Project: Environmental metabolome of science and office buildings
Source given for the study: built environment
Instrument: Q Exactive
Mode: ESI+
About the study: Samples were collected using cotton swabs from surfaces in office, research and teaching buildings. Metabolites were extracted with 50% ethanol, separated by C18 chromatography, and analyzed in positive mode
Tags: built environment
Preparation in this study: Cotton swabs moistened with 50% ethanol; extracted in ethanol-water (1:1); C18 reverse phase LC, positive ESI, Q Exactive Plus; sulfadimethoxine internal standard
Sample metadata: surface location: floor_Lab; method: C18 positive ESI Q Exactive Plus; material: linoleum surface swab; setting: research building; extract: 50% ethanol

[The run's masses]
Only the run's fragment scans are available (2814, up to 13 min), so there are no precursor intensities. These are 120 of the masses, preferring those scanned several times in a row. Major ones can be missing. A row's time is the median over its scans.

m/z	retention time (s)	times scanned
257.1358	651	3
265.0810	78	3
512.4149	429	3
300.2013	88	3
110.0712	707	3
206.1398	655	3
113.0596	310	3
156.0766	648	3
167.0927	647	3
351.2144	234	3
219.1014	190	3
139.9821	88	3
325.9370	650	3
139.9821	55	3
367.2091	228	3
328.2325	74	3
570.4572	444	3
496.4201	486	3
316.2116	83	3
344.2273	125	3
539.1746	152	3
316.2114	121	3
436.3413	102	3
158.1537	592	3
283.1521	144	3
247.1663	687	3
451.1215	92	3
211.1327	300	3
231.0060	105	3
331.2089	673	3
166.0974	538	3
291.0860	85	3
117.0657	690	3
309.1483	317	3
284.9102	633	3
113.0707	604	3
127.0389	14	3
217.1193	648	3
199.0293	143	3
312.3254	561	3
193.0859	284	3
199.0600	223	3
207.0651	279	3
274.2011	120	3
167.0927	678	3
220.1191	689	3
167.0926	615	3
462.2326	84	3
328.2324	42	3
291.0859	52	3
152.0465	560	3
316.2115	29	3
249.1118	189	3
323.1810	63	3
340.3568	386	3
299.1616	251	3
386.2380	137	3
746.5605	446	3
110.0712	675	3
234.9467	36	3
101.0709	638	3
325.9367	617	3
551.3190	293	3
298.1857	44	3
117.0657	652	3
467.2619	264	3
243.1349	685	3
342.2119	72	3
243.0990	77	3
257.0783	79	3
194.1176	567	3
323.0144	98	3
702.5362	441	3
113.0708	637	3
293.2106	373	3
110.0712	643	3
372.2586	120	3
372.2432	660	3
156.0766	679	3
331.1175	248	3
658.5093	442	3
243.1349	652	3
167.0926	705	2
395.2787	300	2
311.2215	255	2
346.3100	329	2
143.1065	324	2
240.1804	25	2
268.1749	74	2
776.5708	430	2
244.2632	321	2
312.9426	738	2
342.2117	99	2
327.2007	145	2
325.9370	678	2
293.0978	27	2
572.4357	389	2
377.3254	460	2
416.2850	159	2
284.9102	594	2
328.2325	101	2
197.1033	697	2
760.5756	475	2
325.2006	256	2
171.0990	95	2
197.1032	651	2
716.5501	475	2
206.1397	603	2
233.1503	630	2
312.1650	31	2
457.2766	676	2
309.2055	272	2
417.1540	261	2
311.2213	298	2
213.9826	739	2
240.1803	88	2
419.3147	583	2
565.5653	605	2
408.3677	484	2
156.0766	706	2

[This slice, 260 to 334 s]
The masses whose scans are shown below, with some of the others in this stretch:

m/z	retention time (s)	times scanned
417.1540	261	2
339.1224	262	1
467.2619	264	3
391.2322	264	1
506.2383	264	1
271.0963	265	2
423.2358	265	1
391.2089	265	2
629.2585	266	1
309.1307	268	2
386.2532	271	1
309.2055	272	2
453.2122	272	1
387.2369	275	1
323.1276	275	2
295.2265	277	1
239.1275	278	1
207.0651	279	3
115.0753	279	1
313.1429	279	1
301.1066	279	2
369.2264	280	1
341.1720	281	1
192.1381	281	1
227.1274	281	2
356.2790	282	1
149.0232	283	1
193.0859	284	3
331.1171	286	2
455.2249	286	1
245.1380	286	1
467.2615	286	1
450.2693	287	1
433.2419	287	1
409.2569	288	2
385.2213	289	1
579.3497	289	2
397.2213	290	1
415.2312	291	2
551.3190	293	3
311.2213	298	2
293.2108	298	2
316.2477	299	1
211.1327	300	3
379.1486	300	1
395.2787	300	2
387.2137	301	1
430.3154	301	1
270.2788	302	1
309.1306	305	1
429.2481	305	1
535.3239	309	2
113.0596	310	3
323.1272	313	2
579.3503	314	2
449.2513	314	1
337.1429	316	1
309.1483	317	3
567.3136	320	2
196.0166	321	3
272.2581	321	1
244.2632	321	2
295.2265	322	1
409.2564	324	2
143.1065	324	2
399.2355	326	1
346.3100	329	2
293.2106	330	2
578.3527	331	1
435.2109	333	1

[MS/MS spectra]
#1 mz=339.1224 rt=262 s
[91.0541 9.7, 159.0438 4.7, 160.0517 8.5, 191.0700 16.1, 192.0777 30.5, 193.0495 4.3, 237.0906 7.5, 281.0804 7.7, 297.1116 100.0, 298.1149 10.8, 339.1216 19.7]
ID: Assigned ions: 297.1116 C18H17O4+, 281.0804 C17H13O4+, 191.0700 C11H11O3+, 91.0541 C7H7+. The ion is C20H19O5+.

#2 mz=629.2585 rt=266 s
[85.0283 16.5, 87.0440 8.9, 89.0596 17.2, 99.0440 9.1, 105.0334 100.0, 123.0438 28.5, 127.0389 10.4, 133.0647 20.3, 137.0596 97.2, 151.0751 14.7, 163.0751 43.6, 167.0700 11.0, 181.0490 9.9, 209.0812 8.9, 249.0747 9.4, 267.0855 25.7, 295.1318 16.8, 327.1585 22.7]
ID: Assigned ions: 163.0751 C10H11O2+, 137.0596 C8H9O2+, 123.0438 C7H7O2+, 105.0334 C7H5O+. The ion is C33H41O12+.

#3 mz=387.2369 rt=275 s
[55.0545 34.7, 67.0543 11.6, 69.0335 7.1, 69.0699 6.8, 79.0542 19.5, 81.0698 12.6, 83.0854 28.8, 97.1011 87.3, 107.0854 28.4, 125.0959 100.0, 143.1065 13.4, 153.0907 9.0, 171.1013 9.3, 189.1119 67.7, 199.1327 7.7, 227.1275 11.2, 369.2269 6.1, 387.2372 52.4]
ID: The ion is C20H35O7+.

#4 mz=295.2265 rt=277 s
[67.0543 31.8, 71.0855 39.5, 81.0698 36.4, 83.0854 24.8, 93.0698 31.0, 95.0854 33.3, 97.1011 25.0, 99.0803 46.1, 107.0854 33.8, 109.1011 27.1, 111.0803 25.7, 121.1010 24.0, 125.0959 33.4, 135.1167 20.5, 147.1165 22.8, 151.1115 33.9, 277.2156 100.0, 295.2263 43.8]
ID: Fragment formulas: 277.2156 C18H29O2+, 151.1115 C10H15O+, 107.0854 C8H11+, 99.0803 C6H11O+, 81.0698 C6H9+, 71.0855 C5H11+. The ion is C18H31O3+.

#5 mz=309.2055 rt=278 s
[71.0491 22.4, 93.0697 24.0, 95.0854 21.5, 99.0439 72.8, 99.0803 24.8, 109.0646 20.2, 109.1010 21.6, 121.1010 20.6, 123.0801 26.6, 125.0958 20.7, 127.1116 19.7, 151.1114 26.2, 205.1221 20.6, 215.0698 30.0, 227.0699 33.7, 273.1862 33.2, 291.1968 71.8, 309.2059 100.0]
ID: The ion is C18H29O4+.

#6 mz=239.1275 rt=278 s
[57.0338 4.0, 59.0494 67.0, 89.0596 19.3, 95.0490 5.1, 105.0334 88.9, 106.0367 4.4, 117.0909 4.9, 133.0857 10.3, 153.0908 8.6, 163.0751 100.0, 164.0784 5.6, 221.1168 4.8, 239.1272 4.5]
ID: Fragments: 163.0751 C10H11O2+, 105.0334 C7H5O+. The ion is C13H19O4+. Likely class: Benzene and substituted derivatives.

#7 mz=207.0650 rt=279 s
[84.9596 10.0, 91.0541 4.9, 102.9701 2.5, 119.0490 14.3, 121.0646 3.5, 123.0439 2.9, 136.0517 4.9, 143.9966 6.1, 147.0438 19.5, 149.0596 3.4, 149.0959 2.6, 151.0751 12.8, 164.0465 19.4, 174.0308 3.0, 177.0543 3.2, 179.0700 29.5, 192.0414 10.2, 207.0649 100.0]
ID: Peaks explained: 179.0700 C10H11O3+, 147.0438 C9H7O2+. C11H11O4+; most likely C11H10O4 as [M+H]+. No structure assigned.

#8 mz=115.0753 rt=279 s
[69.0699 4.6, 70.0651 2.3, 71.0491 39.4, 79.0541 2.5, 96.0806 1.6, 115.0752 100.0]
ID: Fragments: 79.0541 C6H7+, 71.0491 C4H7O+, 69.0699 C5H9+. The ion is C6H11O2+.

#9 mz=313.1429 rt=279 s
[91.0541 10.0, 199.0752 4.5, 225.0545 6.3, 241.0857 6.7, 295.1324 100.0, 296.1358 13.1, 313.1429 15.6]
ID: Peaks explained: 295.1324 C19H19O3+, 241.0857 C15H13O3+, 225.0545 C14H9O3+, 91.0541 C7H7+. C19H21O4+; most likely C19H20O4 as [M+H]+. No structure assigned.

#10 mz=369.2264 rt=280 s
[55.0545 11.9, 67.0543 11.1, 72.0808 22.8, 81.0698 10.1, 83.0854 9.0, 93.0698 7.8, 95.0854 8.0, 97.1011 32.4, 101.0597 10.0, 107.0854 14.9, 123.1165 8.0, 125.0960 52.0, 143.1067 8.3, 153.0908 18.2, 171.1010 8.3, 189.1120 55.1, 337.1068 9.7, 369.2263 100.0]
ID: The ion is C20H33O6+. Another ion of the same compound would help confirm this.

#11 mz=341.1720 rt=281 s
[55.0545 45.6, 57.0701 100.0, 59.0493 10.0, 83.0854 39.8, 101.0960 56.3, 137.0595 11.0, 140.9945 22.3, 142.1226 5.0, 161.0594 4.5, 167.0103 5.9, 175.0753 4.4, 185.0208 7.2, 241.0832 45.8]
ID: Fragments: 241.0832 C8H18O6P+, 140.9945 C2H6O5P+, 101.0960 C6H13O+, 83.0854 C6H11+, 57.0701 C4H9+, 55.0545 C4H7+. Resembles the [M+H]+ spectrum of Bis(2-butoxyethyl) hydrogen phosphate (CCCCOCCOP(=O)(O)OCCOCCCC, m/z 299.1618); the precursor differs by +C2H2O. So [M+H]+ of C14H29O7P. The scaffold is a hypothesis.

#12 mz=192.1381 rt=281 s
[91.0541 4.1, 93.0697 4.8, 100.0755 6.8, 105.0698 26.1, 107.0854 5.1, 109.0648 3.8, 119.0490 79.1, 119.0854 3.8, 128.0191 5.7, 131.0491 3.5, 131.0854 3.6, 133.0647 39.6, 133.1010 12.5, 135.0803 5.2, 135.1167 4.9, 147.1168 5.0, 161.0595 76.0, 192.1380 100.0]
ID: Fragment formulas: 133.0647 C9H9O+, 119.0490 C8H7O+. The ion is C12H18NO+.

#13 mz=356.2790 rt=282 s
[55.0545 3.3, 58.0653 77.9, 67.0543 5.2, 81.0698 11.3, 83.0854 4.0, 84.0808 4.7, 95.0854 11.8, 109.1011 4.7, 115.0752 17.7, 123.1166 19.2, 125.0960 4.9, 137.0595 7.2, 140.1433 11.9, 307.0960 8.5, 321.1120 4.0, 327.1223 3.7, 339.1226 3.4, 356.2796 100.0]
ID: Assigned product ions: 123.1166 C9H15+, 115.0752 C6H11O2+, 58.0653 C3H8N+. C20H38NO4+; most likely C20H37NO4 as [M+H]+. No structure assigned.
Structure candidates for C20H37NO4 [M+H]+, most likely first: CC1(C)CC(C(C)(CCCCCCCC(=O)O)C(=O)O)CC(C)(C)N1, p=0.08 | COC(=O)CCCCCCCCC(=O)OC1CC(C)(C)NC(C)(C)C1 (in silico), p=0.08 | other, p=0.84

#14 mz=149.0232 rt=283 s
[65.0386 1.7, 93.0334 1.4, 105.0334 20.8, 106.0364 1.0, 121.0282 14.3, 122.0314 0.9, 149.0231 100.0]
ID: Peaks explained: 121.0282 C7H5O2+, 105.0334 C7H5O+. The ion is C8H5O3+.

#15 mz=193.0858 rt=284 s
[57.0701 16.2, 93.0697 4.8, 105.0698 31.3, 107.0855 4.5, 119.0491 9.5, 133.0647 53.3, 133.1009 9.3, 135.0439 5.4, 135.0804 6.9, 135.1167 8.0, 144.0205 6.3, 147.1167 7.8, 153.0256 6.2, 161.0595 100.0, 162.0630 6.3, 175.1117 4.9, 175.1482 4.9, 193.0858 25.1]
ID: The ion is C11H13O3+.

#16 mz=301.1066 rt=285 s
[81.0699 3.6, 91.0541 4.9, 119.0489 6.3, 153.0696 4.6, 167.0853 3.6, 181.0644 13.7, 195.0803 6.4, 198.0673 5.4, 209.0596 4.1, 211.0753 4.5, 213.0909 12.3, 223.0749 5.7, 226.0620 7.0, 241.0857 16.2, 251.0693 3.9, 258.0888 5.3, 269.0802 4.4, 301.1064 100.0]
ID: Peaks explained: 241.0857 C15H13O3+, 223.0749 C15H11O2+, 213.0909 C14H13O2+, 195.0803 C14H11O+, 181.0644 C13H9O+, 119.0489 C8H7O+. C17H17O5+; most likely C17H16O5 as [M+H]+. No structure assigned.

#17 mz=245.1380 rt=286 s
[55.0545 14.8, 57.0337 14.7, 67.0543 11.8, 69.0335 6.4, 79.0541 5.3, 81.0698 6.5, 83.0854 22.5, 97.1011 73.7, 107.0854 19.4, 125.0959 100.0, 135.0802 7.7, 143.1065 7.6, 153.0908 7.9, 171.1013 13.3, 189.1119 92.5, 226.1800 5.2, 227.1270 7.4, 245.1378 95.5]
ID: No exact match. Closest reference: Diethyl 2-methyl-3-oxosuccinate, CCOC(=O)C(=O)C(C)C(=O)OCC ([M+H]+ 203.0914), shifted by +42.0470 (+C3H6). Likely C12H20O5, observed as [M+H]+. The link is tentative.

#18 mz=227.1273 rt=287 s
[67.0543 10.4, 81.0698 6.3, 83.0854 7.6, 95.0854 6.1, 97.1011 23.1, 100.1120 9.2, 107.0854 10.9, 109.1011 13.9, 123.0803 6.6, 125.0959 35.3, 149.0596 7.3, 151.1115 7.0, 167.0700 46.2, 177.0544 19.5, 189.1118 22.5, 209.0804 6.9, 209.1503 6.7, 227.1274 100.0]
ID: Elutes with scan 17, and together they fit one molecule, C12H20O5, as [M+H]+ there and [M+H-H2O]+ here. That would make the ion C12H19O4+.

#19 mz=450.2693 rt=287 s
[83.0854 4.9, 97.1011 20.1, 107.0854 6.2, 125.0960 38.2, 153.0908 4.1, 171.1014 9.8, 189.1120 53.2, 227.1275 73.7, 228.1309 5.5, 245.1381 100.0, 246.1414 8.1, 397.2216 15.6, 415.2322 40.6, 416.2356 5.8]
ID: Assigned ions: 245.1381 C12H21O5+, 227.1275 C12H19O4+, 189.1120 C9H17O4+. Best ion formula, uncertain: C21H40NO9+.

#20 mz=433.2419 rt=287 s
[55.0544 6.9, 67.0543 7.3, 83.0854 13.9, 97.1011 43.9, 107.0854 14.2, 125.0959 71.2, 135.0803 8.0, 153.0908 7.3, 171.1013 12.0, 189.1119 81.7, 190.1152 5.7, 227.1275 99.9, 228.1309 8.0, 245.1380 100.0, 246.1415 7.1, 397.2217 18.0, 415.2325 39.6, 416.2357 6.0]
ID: Assigned ions: 245.1380 C12H21O5+, 227.1275 C12H19O4+, 189.1119 C9H17O4+. Best ion formula, uncertain: C21H37O9+.

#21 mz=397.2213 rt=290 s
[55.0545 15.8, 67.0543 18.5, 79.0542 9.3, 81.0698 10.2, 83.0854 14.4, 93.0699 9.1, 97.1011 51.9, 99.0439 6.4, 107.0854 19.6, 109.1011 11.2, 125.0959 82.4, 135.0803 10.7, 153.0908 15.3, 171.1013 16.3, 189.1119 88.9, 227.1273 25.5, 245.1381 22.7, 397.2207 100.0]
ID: Best ion formula, uncertain: C21H33O7+. Another ion of the same compound would help confirm this.

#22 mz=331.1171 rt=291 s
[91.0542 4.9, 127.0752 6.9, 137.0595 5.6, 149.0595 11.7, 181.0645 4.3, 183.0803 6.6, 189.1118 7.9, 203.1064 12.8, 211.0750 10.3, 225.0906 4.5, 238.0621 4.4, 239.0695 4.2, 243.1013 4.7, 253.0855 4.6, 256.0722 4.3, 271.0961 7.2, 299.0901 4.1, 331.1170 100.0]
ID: Assigned product ions: 203.1064 C13H15O2+, 149.0595 C9H9O2+. C18H19O6+; most likely C18H18O6 as [M+H]+. No structure assigned.

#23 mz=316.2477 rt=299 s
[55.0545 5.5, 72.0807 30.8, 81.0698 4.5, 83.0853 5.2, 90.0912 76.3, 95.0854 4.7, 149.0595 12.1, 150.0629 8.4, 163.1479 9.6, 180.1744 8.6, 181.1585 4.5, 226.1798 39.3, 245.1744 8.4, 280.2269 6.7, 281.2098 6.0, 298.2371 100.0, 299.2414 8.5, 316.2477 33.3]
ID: Fragments: 298.2371 C17H32NO3+, 226.1798 C13H24NO2+, 90.0912 C4H12NO+, 72.0807 C4H10N+. The ion is C17H34NO4+.

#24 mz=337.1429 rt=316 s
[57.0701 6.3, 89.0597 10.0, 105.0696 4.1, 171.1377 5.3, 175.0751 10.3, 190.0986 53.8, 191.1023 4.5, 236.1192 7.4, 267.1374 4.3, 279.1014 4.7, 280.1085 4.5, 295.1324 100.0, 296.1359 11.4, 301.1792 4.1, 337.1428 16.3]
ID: Assigned ions: 295.1324 C19H19O3+, 279.1014 C18H15O3+, 267.1374 C18H19O2+, 175.0751 C11H11O2+, 105.0696 C8H9+, 57.0701 C4H9+. Best ion formula, uncertain: C21H21O4+.

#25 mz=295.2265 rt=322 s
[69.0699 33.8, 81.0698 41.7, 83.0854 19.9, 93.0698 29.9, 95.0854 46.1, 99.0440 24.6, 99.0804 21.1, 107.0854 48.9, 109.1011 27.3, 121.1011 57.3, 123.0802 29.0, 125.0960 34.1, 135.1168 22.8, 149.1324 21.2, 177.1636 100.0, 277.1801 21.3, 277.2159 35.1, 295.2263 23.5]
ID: Assigned product ions: 121.1011 C9H13+, 107.0854 C8H11+, 95.0854 C7H11+, 81.0698 C6H9+. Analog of FA 18:4;O; mass difference +2.0157, +H2. Likely C18H30O3, observed as [M+H]+. The link is tentative.

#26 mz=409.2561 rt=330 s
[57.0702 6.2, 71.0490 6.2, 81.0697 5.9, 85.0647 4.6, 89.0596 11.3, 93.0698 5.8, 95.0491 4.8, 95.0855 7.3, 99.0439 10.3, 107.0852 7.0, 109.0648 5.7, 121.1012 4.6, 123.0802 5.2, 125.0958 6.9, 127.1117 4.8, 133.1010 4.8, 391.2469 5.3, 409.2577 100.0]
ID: Small ions: 125.0958 C8H13O+, 107.0852 C8H11+, 99.0439 C5H7O2+, 95.0855 C7H11+, 89.0596 C4H9O2+. No formula scored well. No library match.

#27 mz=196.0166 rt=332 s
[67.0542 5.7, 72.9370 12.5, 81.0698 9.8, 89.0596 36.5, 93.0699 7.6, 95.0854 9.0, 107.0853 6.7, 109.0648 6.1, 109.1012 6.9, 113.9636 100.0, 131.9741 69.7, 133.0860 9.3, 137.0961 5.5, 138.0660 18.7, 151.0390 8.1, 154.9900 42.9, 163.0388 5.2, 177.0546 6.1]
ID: Probably not a sample metabolite as such: iron adduct ion, FeC6H10N3O+.

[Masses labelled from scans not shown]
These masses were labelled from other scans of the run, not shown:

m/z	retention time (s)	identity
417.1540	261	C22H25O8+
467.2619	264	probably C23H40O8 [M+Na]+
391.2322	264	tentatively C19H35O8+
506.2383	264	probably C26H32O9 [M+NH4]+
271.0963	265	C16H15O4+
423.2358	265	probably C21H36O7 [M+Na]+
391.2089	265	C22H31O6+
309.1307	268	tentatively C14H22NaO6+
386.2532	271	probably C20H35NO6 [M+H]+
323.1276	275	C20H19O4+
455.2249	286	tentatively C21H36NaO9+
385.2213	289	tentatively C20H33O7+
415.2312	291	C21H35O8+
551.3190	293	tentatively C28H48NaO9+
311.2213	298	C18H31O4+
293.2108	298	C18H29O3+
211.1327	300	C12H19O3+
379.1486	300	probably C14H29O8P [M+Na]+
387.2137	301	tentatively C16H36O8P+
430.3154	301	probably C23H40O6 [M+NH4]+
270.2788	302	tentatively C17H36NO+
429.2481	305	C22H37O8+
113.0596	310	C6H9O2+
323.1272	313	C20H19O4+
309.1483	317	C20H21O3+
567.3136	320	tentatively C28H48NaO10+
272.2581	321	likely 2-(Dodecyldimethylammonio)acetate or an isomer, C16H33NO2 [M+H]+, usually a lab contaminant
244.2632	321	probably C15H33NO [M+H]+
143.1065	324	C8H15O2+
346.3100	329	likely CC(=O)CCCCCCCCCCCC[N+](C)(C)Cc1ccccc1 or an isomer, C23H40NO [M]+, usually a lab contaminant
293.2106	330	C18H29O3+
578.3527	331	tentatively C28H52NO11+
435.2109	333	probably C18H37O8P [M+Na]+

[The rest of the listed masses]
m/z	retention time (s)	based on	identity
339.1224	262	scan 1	C20H19O5+
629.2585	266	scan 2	C33H41O12+
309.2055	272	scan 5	C18H29O4+
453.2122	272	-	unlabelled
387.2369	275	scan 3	C20H35O7+
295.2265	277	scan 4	C18H31O3+
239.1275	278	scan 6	C13H19O4+
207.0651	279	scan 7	probably C11H10O4 [M+H]+
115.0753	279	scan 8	C6H11O2+
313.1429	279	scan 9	probably C19H20O4 [M+H]+
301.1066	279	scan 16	probably C17H16O5 [M+H]+
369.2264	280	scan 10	probably C20H33O6+
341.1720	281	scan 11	probably C14H29O7P [M+H]+
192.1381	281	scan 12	C12H18NO+
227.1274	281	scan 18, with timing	probably [M+H-H2O]+ of the molecule that gives 245.1380 (C12H20O5)
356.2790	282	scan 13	probably C20H37NO4 [M+H]+
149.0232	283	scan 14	C8H5O3+
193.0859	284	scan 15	C11H13O3+
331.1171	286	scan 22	probably C18H18O6 [M+H]+
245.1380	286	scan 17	probably C12H20O5 [M+H]+
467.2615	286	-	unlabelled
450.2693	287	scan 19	tentatively C21H40NO9+
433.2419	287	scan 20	tentatively C21H37O9+
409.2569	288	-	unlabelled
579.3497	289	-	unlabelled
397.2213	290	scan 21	tentatively C21H33O7+
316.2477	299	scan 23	C17H34NO4+
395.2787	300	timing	probably [M+H-H2O]+ of the molecule that gives 430.3154 (C23H40O6)
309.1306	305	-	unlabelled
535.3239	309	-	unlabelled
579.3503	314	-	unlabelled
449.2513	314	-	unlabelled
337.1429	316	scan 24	tentatively C21H21O4+
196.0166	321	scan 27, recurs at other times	probably an iron adduct ion (perhaps background, or a peak's tail)
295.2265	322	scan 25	probably C18H30O3 [M+H]+
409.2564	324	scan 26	unlabelled
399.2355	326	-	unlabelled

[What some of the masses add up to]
- At 286 s, 2 masses probably come from one molecule, C12H20O5: 245.1380 [M+H]+ and 227.1274 [M+H-H2O]+.
- At 301 s, 2 masses probably come from one molecule, C23H40O6: 430.3154 [M+NH4]+ and 395.2787 [M+H-H2O]+.